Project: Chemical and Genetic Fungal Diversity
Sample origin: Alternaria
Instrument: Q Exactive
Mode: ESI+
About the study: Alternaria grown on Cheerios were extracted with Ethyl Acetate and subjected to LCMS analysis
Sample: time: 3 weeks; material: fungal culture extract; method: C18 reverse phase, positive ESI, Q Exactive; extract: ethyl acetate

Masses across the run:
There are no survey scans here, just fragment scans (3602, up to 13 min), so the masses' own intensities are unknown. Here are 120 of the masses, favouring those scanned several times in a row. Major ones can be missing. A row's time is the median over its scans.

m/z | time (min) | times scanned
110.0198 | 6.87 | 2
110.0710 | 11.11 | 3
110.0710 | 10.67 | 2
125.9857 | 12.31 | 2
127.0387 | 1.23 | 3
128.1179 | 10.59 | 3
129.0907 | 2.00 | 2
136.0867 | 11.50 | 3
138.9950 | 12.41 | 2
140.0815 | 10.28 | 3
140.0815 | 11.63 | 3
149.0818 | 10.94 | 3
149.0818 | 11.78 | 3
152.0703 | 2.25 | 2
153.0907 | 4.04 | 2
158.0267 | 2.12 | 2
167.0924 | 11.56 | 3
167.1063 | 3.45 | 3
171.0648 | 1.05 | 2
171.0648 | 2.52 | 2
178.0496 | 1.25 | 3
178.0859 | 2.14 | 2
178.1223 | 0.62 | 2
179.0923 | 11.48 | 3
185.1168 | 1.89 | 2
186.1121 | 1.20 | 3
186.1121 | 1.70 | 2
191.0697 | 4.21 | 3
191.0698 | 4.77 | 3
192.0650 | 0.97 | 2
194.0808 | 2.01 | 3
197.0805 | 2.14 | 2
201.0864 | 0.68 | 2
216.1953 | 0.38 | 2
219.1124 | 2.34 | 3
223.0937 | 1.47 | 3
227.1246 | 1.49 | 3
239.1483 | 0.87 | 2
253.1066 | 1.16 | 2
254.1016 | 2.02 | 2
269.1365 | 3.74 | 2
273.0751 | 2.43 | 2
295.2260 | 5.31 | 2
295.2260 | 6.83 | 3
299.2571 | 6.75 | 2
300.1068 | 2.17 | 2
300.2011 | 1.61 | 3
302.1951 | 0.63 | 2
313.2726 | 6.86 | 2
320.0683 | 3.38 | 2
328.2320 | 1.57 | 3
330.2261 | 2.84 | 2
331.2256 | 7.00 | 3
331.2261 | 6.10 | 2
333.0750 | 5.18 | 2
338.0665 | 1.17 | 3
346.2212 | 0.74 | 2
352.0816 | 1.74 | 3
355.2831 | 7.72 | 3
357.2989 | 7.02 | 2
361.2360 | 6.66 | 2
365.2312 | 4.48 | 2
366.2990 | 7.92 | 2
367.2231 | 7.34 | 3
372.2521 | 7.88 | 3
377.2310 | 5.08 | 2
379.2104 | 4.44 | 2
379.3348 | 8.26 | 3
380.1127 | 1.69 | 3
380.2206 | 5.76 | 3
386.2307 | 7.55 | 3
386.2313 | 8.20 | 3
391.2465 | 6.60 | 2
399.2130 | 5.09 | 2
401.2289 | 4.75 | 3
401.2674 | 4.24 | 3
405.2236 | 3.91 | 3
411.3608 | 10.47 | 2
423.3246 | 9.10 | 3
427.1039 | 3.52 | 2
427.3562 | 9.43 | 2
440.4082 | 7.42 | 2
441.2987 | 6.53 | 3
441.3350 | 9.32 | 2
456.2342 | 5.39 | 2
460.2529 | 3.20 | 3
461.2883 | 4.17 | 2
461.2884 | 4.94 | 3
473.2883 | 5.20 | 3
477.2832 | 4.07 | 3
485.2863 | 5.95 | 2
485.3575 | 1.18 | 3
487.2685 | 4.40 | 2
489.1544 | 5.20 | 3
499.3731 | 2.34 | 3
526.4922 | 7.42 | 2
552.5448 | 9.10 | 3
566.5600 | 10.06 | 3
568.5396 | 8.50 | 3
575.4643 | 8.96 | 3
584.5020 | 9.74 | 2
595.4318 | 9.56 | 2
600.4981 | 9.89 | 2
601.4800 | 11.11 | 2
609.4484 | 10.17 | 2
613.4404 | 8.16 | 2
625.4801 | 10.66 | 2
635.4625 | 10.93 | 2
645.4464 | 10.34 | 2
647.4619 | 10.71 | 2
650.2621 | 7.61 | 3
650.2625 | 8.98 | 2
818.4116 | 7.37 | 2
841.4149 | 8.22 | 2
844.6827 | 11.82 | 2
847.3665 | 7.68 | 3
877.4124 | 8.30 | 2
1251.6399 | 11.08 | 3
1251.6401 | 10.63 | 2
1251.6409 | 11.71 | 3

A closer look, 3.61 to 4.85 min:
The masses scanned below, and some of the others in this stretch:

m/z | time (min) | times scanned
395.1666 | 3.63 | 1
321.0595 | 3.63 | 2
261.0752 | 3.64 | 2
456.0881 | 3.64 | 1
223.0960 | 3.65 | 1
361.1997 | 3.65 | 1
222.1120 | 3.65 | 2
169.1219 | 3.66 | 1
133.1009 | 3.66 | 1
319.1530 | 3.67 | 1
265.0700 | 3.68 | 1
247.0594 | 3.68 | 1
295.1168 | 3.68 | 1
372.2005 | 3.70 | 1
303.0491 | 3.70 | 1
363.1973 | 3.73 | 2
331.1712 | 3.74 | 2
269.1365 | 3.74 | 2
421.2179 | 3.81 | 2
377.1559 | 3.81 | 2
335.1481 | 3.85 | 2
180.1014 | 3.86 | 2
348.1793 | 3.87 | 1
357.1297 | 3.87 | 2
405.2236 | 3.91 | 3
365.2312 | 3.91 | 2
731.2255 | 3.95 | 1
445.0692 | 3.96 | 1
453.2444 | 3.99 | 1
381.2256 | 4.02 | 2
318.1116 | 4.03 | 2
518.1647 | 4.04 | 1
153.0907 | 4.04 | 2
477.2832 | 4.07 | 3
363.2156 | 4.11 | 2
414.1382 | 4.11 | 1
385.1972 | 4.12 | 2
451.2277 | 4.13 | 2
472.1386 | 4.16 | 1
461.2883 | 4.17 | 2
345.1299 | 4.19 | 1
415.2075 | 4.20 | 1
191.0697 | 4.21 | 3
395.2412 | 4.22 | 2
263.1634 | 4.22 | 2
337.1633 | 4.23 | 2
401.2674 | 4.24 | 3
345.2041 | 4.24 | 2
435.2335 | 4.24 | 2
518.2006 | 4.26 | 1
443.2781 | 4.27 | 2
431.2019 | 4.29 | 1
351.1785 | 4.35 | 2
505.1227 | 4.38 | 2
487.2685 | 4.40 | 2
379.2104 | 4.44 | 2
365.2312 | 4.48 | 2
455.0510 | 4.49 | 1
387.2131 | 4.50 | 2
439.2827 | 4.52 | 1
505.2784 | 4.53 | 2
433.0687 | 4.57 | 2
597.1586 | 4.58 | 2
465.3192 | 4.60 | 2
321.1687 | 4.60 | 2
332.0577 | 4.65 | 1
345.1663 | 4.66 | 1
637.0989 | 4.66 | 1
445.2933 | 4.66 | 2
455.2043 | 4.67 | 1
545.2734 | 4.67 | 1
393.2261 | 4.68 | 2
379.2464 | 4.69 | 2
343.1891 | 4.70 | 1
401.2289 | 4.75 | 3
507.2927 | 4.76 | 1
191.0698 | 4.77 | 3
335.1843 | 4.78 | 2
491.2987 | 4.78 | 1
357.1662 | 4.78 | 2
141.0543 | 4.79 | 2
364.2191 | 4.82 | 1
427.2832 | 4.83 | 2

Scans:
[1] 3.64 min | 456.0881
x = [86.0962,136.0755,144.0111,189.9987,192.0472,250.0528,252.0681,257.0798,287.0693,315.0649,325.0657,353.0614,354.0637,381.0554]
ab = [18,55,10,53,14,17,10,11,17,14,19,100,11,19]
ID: Likely formula C18H21N3O7S2 ([M+H]+, ion C18H22N3O7S2+). (p = 0.92). Likely class: Carboxylic acids and derivatives.
Fragment ions: 86.0962 = C5H12N+; 136.0755 = C8H10NO+; 144.0111 = C5H6NO2S+; 192.0472 = C10H10NOS+; 250.0528 = C12H12NO3S+; 252.0681 = C12H14NO3S+; 287.0693 = C11H15N2O5S+; 325.0657 = C14H17N2O3S2+; 353.0614 = C15H17N2O4S2+; 381.0554 = C16H17N2O5S2+ (C2H5NO2 lost)

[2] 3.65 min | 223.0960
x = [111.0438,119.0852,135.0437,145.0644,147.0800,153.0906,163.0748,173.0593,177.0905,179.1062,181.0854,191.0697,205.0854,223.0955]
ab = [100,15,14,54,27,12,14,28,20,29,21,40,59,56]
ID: Ion formula C12H15O4+; adduct and structure open. (p = 1.00).
Fragment ions: 111.0438 = C6H7O2+; 119.0852 = C9H11+; 135.0437 = C8H7O2+ (C4H8O2 lost); 145.0644 = C10H9O+ (C2H6O3 lost); 147.0800 = C10H11O+ (C2H4O3 lost); 153.0906 = C9H13O2+ (C3H2O2 lost); 163.0748 = C10H11O2+ (C2H4O2 lost); 173.0593 = C11H9O2+; 177.0905 = C11H13O2+ (CH2O2 lost); 179.1062 = C11H15O2+ (CO2 lost); 181.0854 = C10H13O3+ (C2H2O lost); 191.0697 = C11H11O3+ (CH4O lost); 205.0854 = C12H13O3+ (H2O lost); 223.0955 = C12H15O4+ (precursor)

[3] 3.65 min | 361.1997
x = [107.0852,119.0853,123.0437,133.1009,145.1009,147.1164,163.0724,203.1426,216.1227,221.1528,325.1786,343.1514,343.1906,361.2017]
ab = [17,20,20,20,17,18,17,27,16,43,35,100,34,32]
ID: Likely formula C21H28O5 ([M+H]+, ion C21H29O5+). (p = 0.78).
Fragment ions: 107.0852 = C8H11+; 119.0853 = C9H11+; 123.0437 = C7H7O2+; 133.1009 = C10H13+; 145.1009 = C11H13+; 147.1164 = C11H15+; 203.1426 = C14H19O+; 221.1528 = C14H21O2+; 325.1786 = C21H25O3+ (2 H2O lost); 343.1906 = C21H27O4+ (H2O lost); 361.2017 = C21H29O5+ (precursor)

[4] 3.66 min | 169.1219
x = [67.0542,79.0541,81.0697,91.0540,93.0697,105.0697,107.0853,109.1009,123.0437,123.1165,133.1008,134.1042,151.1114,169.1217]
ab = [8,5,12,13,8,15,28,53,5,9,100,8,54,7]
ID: Ion formula C10H17O2+; adduct and structure open. (p = 1.00). Likely class: Lactones.
Fragment ions: 67.0542 = C5H7+; 79.0541 = C6H7+ (C4H10O2 lost); 81.0697 = C6H9+ (C4H8O2 lost); 91.0540 = C7H7+; 93.0697 = C7H9+ (C3H8O2 lost); 105.0697 = C8H9+; 107.0853 = C8H11+ (C2H6O2 lost); 109.1009 = C8H13+ (C2H4O2 lost); 123.1165 = C9H15+ (CH2O2 lost); 133.1008 = C10H13+ (2 H2O lost); 151.1114 = C10H15O+ (H2O lost); 169.1217 = C10H17O2+ (precursor)

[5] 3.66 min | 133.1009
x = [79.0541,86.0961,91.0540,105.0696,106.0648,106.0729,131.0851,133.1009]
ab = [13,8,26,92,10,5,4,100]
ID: Ion formula C10H13+; adduct and structure open. (p = 1.00).
Fragment ions: 79.0541 = C6H7+ (C4H6 lost); 91.0540 = C7H7+ (C3H6 lost); 105.0696 = C8H9+ (C2H4 lost); 133.1009 = C10H13+ (precursor)

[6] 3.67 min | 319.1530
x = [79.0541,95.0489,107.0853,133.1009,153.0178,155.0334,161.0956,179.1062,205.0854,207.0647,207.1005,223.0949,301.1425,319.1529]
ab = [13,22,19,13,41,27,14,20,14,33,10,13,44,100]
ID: Ion formula C18H23O5+; adduct and structure open. (p = 1.00).
Fragment ions: 79.0541 = C6H7+; 95.0489 = C6H7O+; 107.0853 = C8H11+; 133.1009 = C10H13+; 153.0178 = C7H5O4+; 155.0334 = C7H7O4+; 161.0956 = C11H13O+; 179.1062 = C11H15O2+; 205.0854 = C12H13O3+; 207.0647 = C11H11O4+; 207.1005 = C12H15O3+; 301.1425 = C18H21O4+ (H2O lost); 319.1529 = C18H23O5+ (precursor)

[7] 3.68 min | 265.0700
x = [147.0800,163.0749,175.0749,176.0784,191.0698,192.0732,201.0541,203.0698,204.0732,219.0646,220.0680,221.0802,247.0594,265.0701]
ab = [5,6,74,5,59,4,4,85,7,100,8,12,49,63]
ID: Likely formula C13H12O6 ([M+H]+, ion C13H13O6+). (p = 0.95).
Candidates for C13H12O6 [M+H]+, with the chance of each: COc1cc(O)c2c(c1)C1OC(=O)CC1(C)OC2=O, p=26%; other, p=74%
Fragment ions: 147.0800 = C10H11O+; 163.0749 = C10H11O2+; 175.0749 = C11H11O2+ (C2H2O4 lost); 191.0698 = C11H11O3+ (C2H2O3 lost); 201.0541 = C12H9O3+ (CH2O2 + H2O lost); 203.0698 = C12H11O3+ (CH2O3 lost); 219.0646 = C12H11O4+ (CH2O2 lost); 221.0802 = C12H13O4+ (CO2 lost); 247.0594 = C13H11O5+ (H2O lost); 265.0701 = C13H13O6+ (precursor)

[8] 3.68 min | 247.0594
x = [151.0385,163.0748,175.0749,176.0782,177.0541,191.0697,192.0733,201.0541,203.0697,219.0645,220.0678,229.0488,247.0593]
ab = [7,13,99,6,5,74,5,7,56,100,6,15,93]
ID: Appears at about the same time as scan 7, and together they fit one molecule, C13H12O6, as [M+H]+ there and [M+H-H2O]+ here. The ion is then C13H11O5+.
Fragment ions: 151.0385 = C8H7O3+ (C5H4O2 lost); 163.0748 = C10H11O2+ (C3O3 lost); 175.0749 = C11H11O2+ (C2O3 lost); 177.0541 = C10H9O3+ (C3H2O2 lost); 191.0697 = C11H11O3+ (C2O2 lost); 201.0541 = C12H9O3+ (CH2O2 lost); 203.0697 = C12H11O3+ (CO2 lost); 219.0645 = C12H11O4+ (CO lost); 229.0488 = C13H9O4+ (H2O lost); 247.0593 = C13H11O5+ (precursor)

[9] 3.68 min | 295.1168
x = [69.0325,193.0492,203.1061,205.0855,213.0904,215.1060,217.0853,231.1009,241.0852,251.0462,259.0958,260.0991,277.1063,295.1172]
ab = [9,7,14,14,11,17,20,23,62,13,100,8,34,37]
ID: Likely formula C15H18O6 ([M+H]+, ion C15H19O6+). (p = 0.98).
Candidates for C15H18O6 [M+H]+, with the chance of each: COc1cc(O)c2c(c1)C1CC(O)C(O)CC1(C)OC2=O, p=29%; Scytalol A, COc1cc(O)c2c(c1)C(O)C1CC(C)(O)OCC1C2=O, p=3%; other, p=68%
Fragment ions: 69.0325 = C4H5O+; 193.0492 = C10H9O4+; 203.1061 = C13H15O2+ (C2H4O4 lost); 205.0855 = C12H13O3+ (C3H6O3 lost); 213.0904 = C14H13O2+; 215.1060 = C14H15O2+ (CH4O4 lost); 217.0853 = C13H13O3+ (C2H6O3 lost); 231.1009 = C14H15O3+ (CH2O2 + H2O lost); 241.0852 = C15H13O3+ (3 H2O lost); 259.0958 = C15H15O4+ (2 H2O lost); 277.1063 = C15H17O5+ (H2O lost); 295.1172 = C15H19O6+ (precursor)

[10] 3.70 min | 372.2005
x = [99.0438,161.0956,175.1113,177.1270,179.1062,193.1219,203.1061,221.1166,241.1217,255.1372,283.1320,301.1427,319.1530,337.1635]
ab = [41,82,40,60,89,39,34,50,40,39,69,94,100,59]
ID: Likely formula C18H26O7 ([M+NH4]+, ion C18H30NO7+). (p = 0.99).
Fragment ions: 99.0438 = C5H7O2+; 161.0956 = C11H13O+; 175.1113 = C12H15O+; 177.1270 = C12H17O+; 179.1062 = C11H15O2+; 193.1219 = C12H17O2+; 203.1061 = C13H15O2+; 221.1166 = C13H17O3+; 241.1217 = C16H17O2+; 255.1372 = C17H19O2+; 283.1320 = C18H19O3+; 301.1427 = C18H21O4+; 319.1530 = C18H23O5+ (2 H2O + NH3 lost); 337.1635 = C18H25O6+ (H2O + NH3 lost)

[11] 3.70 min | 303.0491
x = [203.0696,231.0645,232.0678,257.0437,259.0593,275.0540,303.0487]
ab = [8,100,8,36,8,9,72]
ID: Ion formula C15H11O7+; adduct and structure open. (p = 1.00).
Fragment ions: 203.0696 = C12H11O3+ (C3O4 lost); 231.0645 = C13H11O4+ (C2O3 lost); 257.0437 = C14H9O5+ (CH2O2 lost); 259.0593 = C14H11O5+ (CO2 lost); 275.0540 = C14H11O6+ (CO lost); 303.0487 = C15H11O7+ (precursor)

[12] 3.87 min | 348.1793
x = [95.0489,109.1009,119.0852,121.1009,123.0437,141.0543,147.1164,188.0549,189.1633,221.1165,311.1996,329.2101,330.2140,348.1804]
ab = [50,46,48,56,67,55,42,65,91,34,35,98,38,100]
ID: Likely formula C19H25NO5 ([M+H]+, ion C19H26NO5+). (p = 0.93).
Fragment ions: 95.0489 = C6H7O+; 109.1009 = C8H13+; 119.0852 = C9H11+; 123.0437 = C7H7O2+; 141.0543 = C7H9O3+; 147.1164 = C11H15+; 188.0549 = C7H10NO5+; 189.1633 = C14H21+; 221.1165 = C13H17O3+; 348.1804 = C19H26NO5+ (precursor)

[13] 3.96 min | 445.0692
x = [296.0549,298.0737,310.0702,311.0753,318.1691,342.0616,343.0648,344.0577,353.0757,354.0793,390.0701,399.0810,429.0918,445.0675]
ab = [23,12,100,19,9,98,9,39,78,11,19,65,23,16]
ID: Formula candidates: C20H17N2O8S+, score 0.20.

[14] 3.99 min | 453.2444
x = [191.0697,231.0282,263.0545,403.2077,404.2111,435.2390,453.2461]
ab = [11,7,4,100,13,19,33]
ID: Tentative composition C22H38NaO8+. (p = 0.51).
Fragment ions: 191.0697 = C11H11O3+; 453.2461 = C22H38NaO8+ (precursor)

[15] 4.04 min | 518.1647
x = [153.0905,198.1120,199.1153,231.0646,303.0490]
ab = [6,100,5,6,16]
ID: Formula candidates: C25H28NO11+, score 0.68. Top candidate: [M+NH4]+ of C25H24O11. Assuming C25H28NO11+: fragment formulas: 303.0490 C15H11O7+, 231.0646 C13H11O4+, 198.1120 C10H16NO3+, 153.0905 C9H13O2+.

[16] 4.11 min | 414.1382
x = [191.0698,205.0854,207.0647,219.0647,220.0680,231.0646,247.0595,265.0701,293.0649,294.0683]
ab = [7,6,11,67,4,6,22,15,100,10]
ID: Likely formula C18H20O10 ([M+NH4]+, ion C18H24NO10+). (p = 0.76).
Fragment ions: 191.0698 = C11H11O3+; 205.0854 = C12H13O3+; 207.0647 = C11H11O4+; 219.0647 = C12H11O4+; 231.0646 = C13H11O4+; 247.0595 = C13H11O5+; 265.0701 = C13H13O6+; 293.0649 = C14H13O7+

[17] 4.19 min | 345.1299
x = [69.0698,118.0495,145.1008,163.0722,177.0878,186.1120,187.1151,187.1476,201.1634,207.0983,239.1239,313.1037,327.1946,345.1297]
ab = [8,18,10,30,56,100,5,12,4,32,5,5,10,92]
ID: Likely formula C17H22O6 ([M+Na]+, ion C17H22NaO6+). (p = 0.80).
Fragment ions: 69.0698 = C5H9+; 145.1008 = C11H13+; 163.0722 = C8H12NaO2+; 177.0878 = C9H14NaO2+; 187.1476 = C14H19+; 207.0983 = C10H16NaO3+; 313.1037 = C16H18NaO5+ (CH4O lost); 345.1297 = C17H22NaO6+ (precursor)

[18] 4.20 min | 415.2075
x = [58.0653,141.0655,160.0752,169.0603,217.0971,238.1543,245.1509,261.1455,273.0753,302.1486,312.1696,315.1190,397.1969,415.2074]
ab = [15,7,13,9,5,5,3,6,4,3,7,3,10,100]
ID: Formula candidates: C20H27N6O4+, score 0.65. Top candidate: [M+H]+ of C20H26N6O4. Assuming C20H27N6O4+: assigned ions: 397.1969 C20H25N6O3+, 315.1190 C14H15N6O3+, 312.1696 C18H22N3O2+, 302.1486 C16H20N3O3+, 261.1455 C12H17N6O+, 245.1509 C12H17N6+, 238.1543 C12H20N3O2+, 217.0971 C12H13N2O2+, 169.0603 C7H9N2O3+, 160.0752 C10H10NO+, 141.0655 C6H9N2O2+, 58.0653 C3H8N+. Precursor loses H2O to 397.1969.

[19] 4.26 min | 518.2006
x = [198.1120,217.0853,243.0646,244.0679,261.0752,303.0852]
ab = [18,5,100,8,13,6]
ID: Tentative composition C26H32NO10+. This ion alone may not settle the call. (p = 0.78).
Fragment ions: 198.1120 = C10H16NO3+; 217.0853 = C13H13O3+; 243.0646 = C14H11O4+; 261.0752 = C14H13O5+; 303.0852 = C16H15O6+

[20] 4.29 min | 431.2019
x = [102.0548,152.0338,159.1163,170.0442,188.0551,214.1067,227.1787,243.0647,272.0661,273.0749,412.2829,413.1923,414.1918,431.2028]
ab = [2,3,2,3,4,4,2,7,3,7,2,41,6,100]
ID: Tentative composition C22H32NaO7+. A better scan would help confirm this. (p = 0.79).
Fragment ions: 159.1163 = C12H15+; 227.1787 = C17H23+; 413.1923 = C22H30NaO6+ (H2O lost); 431.2028 = C22H32NaO7+ (precursor)

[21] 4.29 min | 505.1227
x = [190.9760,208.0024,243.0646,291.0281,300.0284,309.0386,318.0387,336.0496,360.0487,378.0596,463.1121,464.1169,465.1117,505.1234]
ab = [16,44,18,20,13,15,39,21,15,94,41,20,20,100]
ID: Formula candidates: C26H21N2O9+, score 0.20. Precursor loses C2H2O to 463.1121.

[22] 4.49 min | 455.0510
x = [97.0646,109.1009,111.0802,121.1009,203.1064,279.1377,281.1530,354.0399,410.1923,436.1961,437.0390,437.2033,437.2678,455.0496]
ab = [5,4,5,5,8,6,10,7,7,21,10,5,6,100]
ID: Tentative composition C19H16N2NaO8S+. This ion alone may not settle the call.

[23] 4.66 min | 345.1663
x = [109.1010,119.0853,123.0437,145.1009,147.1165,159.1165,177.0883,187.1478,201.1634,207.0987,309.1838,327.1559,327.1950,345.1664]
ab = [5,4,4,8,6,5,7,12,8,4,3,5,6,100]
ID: Likely formula C18H26O5 ([M+Na]+, ion C18H26NaO5+). (p = 0.89).
Fragment ions: 109.1010 = C8H13+; 119.0853 = C9H11+; 123.0437 = C7H7O2+; 145.1009 = C11H13+; 147.1165 = C11H15+; 159.1165 = C12H15+; 177.0883 = C9H14NaO2+; 187.1478 = C14H19+; 201.1634 = C15H21+; 207.0987 = C10H16NaO3+; 327.1559 = C18H24NaO4+ (H2O lost); 345.1664 = C18H26NaO5+ (precursor)

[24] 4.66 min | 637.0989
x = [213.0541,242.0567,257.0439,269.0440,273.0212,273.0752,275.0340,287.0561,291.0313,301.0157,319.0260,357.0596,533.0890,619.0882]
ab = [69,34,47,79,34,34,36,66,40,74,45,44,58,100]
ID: Tentative composition C31H25O13S+. (p = 0.77).
Fragment ions: 213.0541 = C13H9O3+; 242.0567 = C14H10O4+•; 257.0439 = C14H9O5+; 269.0440 = C15H9O5+; 273.0212 = C14H9O4S+; 273.0752 = C15H13O5+; 291.0313 = C14H11O5S+; 301.0157 = C15H9O5S+; 319.0260 = C15H11O6S+; 357.0596 = C18H13O8+; 533.0890 = C28H21O9S+; 619.0882 = C31H23O12S+ (H2O lost)

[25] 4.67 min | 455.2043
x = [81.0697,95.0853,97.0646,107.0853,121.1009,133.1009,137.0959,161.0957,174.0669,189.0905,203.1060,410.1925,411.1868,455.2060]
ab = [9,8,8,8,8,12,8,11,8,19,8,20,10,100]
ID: Likely formula C22H32N4O4 ([M+K]+, ion C22H32KN4O4+). (p = 0.84). Likely class: Carboxylic acids and derivatives. This ion alone may not settle the call.
Fragment ions: 81.0697 = C6H9+; 95.0853 = C7H11+; 97.0646 = C6H9O+; 107.0853 = C8H11+; 133.1009 = C10H13+; 137.0959 = C9H13O+; 161.0957 = C11H13O+; 174.0669 = C9H13KN+; 189.0905 = C12H13O2+; 203.1060 = C13H15O2+; 455.2060 = C22H32KN4O4+ (precursor)

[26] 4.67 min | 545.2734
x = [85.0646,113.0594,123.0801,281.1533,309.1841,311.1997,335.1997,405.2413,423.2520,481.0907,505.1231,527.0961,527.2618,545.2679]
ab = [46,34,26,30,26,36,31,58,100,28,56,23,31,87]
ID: Precursor loses H2O to 527.2618. Low-mass fragments fit 123.0801 C8H11O+, 113.0594 C6H9O2+, 85.0646 C5H9O+.

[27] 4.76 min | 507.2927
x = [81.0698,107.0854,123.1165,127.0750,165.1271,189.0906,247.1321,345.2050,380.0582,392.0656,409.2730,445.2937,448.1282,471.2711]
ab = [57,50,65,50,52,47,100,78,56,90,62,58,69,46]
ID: Tentative composition C28H43O8+. This ion alone may not settle the call. (p = 0.63).
Fragment ions: 81.0698 = C6H9+; 107.0854 = C8H11+; 123.1165 = C9H15+; 127.0750 = C7H11O2+; 165.1271 = C11H17O+; 189.0906 = C12H13O2+; 247.1321 = C15H19O3+; 345.2050 = C21H29O4+; 409.2730 = C27H37O3+; 445.2937 = C27H41O5+ (CH2O3 lost)

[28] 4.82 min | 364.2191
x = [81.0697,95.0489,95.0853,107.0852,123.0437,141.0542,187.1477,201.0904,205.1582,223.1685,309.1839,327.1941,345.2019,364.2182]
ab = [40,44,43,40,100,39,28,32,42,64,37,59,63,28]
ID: Likely formula C21H30O5 ([M+H]+, ion C21H31O5+). The selected precursor is its M+1 isotope peak. (p = 0.86)

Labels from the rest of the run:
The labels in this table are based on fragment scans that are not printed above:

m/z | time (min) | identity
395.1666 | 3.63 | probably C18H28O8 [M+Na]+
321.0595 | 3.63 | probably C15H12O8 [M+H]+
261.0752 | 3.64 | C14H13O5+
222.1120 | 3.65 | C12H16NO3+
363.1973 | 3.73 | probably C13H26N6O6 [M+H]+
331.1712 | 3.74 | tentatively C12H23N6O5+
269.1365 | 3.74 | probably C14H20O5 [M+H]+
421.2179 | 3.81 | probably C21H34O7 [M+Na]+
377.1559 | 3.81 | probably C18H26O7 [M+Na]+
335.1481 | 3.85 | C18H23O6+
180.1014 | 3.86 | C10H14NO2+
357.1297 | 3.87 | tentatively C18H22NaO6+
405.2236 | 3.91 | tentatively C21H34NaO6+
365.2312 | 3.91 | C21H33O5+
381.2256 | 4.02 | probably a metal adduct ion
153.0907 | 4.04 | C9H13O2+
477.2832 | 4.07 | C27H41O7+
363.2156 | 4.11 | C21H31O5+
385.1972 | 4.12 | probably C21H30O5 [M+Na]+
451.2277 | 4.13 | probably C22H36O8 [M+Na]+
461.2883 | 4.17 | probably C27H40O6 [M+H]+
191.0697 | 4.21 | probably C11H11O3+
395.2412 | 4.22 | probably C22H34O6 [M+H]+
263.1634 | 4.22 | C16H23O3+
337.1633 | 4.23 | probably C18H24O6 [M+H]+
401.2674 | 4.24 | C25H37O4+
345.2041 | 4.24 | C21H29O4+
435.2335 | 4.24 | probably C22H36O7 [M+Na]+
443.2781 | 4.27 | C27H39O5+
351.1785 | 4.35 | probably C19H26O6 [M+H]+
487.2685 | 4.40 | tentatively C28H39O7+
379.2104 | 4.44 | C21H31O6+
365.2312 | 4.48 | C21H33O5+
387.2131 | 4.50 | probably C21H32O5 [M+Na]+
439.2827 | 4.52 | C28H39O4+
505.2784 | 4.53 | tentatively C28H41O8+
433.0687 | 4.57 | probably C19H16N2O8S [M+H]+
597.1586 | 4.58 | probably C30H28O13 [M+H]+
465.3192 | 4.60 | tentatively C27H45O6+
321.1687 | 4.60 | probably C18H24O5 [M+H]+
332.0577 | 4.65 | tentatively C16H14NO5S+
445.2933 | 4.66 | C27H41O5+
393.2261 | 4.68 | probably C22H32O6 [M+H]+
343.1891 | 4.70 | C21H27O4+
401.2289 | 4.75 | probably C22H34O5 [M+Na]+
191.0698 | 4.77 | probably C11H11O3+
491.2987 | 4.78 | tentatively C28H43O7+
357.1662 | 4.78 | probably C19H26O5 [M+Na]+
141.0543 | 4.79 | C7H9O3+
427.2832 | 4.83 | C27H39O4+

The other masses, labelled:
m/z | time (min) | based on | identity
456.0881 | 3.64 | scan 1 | probably C18H21N3O7S2 [M+H]+
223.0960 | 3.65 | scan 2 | C12H15O4+
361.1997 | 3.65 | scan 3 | probably C21H28O5 [M+H]+
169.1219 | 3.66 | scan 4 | C10H17O2+
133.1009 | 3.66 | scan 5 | C10H13+
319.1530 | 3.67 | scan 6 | C18H23O5+
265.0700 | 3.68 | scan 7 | probably C13H12O6 [M+H]+
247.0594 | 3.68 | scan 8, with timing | probably [M+H-H2O]+ of the molecule that gives 265.0700 (C13H12O6)
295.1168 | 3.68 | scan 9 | probably C15H18O6 [M+H]+
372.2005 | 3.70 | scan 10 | probably C18H26O7 [M+NH4]+
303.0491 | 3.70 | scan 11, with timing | probably [M+H-H2O]+ of the molecule that gives 321.0595 (C15H12O8)
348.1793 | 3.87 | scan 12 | probably C19H25NO5 [M+H]+
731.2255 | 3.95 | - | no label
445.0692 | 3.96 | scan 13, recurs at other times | no label (perhaps background, or a peak's tail)
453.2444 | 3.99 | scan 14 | tentatively C22H38NaO8+
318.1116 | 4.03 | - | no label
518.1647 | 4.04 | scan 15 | no label
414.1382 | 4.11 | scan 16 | probably C18H20O10 [M+NH4]+
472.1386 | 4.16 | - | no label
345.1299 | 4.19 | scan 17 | probably C17H22O6 [M+Na]+
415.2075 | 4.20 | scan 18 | no label
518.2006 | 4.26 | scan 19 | tentatively C26H32NO10+
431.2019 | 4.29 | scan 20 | tentatively C22H32NaO7+
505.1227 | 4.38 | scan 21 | no label
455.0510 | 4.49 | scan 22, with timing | probably [M+Na]+ of the molecule that gives 433.0687 (C19H16N2O8S)
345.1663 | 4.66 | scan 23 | probably C18H26O5 [M+Na]+
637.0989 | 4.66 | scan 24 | tentatively C31H25O13S+
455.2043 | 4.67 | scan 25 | probably C22H32N4O4 [M+K]+
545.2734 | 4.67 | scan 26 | no label
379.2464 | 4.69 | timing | probably [M+H]+ of the molecule that gives 401.2289 (C22H34O5)
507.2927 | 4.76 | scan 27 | tentatively C28H43O8+
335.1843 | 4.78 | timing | probably [M+H]+ of the molecule that gives 357.1662 (C19H26O5)
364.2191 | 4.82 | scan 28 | perhaps an isotope peak of C21H31O5+

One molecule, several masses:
- At 3.63 min, 2 masses probably come from one molecule, C15H12O8: 321.0595 [M+H]+ and 303.0491 [M+H-H2O]+.
- At 3.68 min, 2 masses probably come from one molecule, C13H12O6: 265.0700 [M+H]+ and 247.0594 [M+H-H2O]+.
- At 4.57 min, 2 masses probably come from one molecule, C19H16N2O8S: 433.0687 [M+H]+ and 455.0510 [M+Na]+.
- At 4.75 min, 2 masses probably come from one molecule, C22H34O5: 401.2289 [M+Na]+ and 379.2464 [M+H]+.
- At 4.78 min, 2 masses probably come from one molecule, C19H26O5: 357.1662 [M+Na]+ and 335.1843 [M+H]+.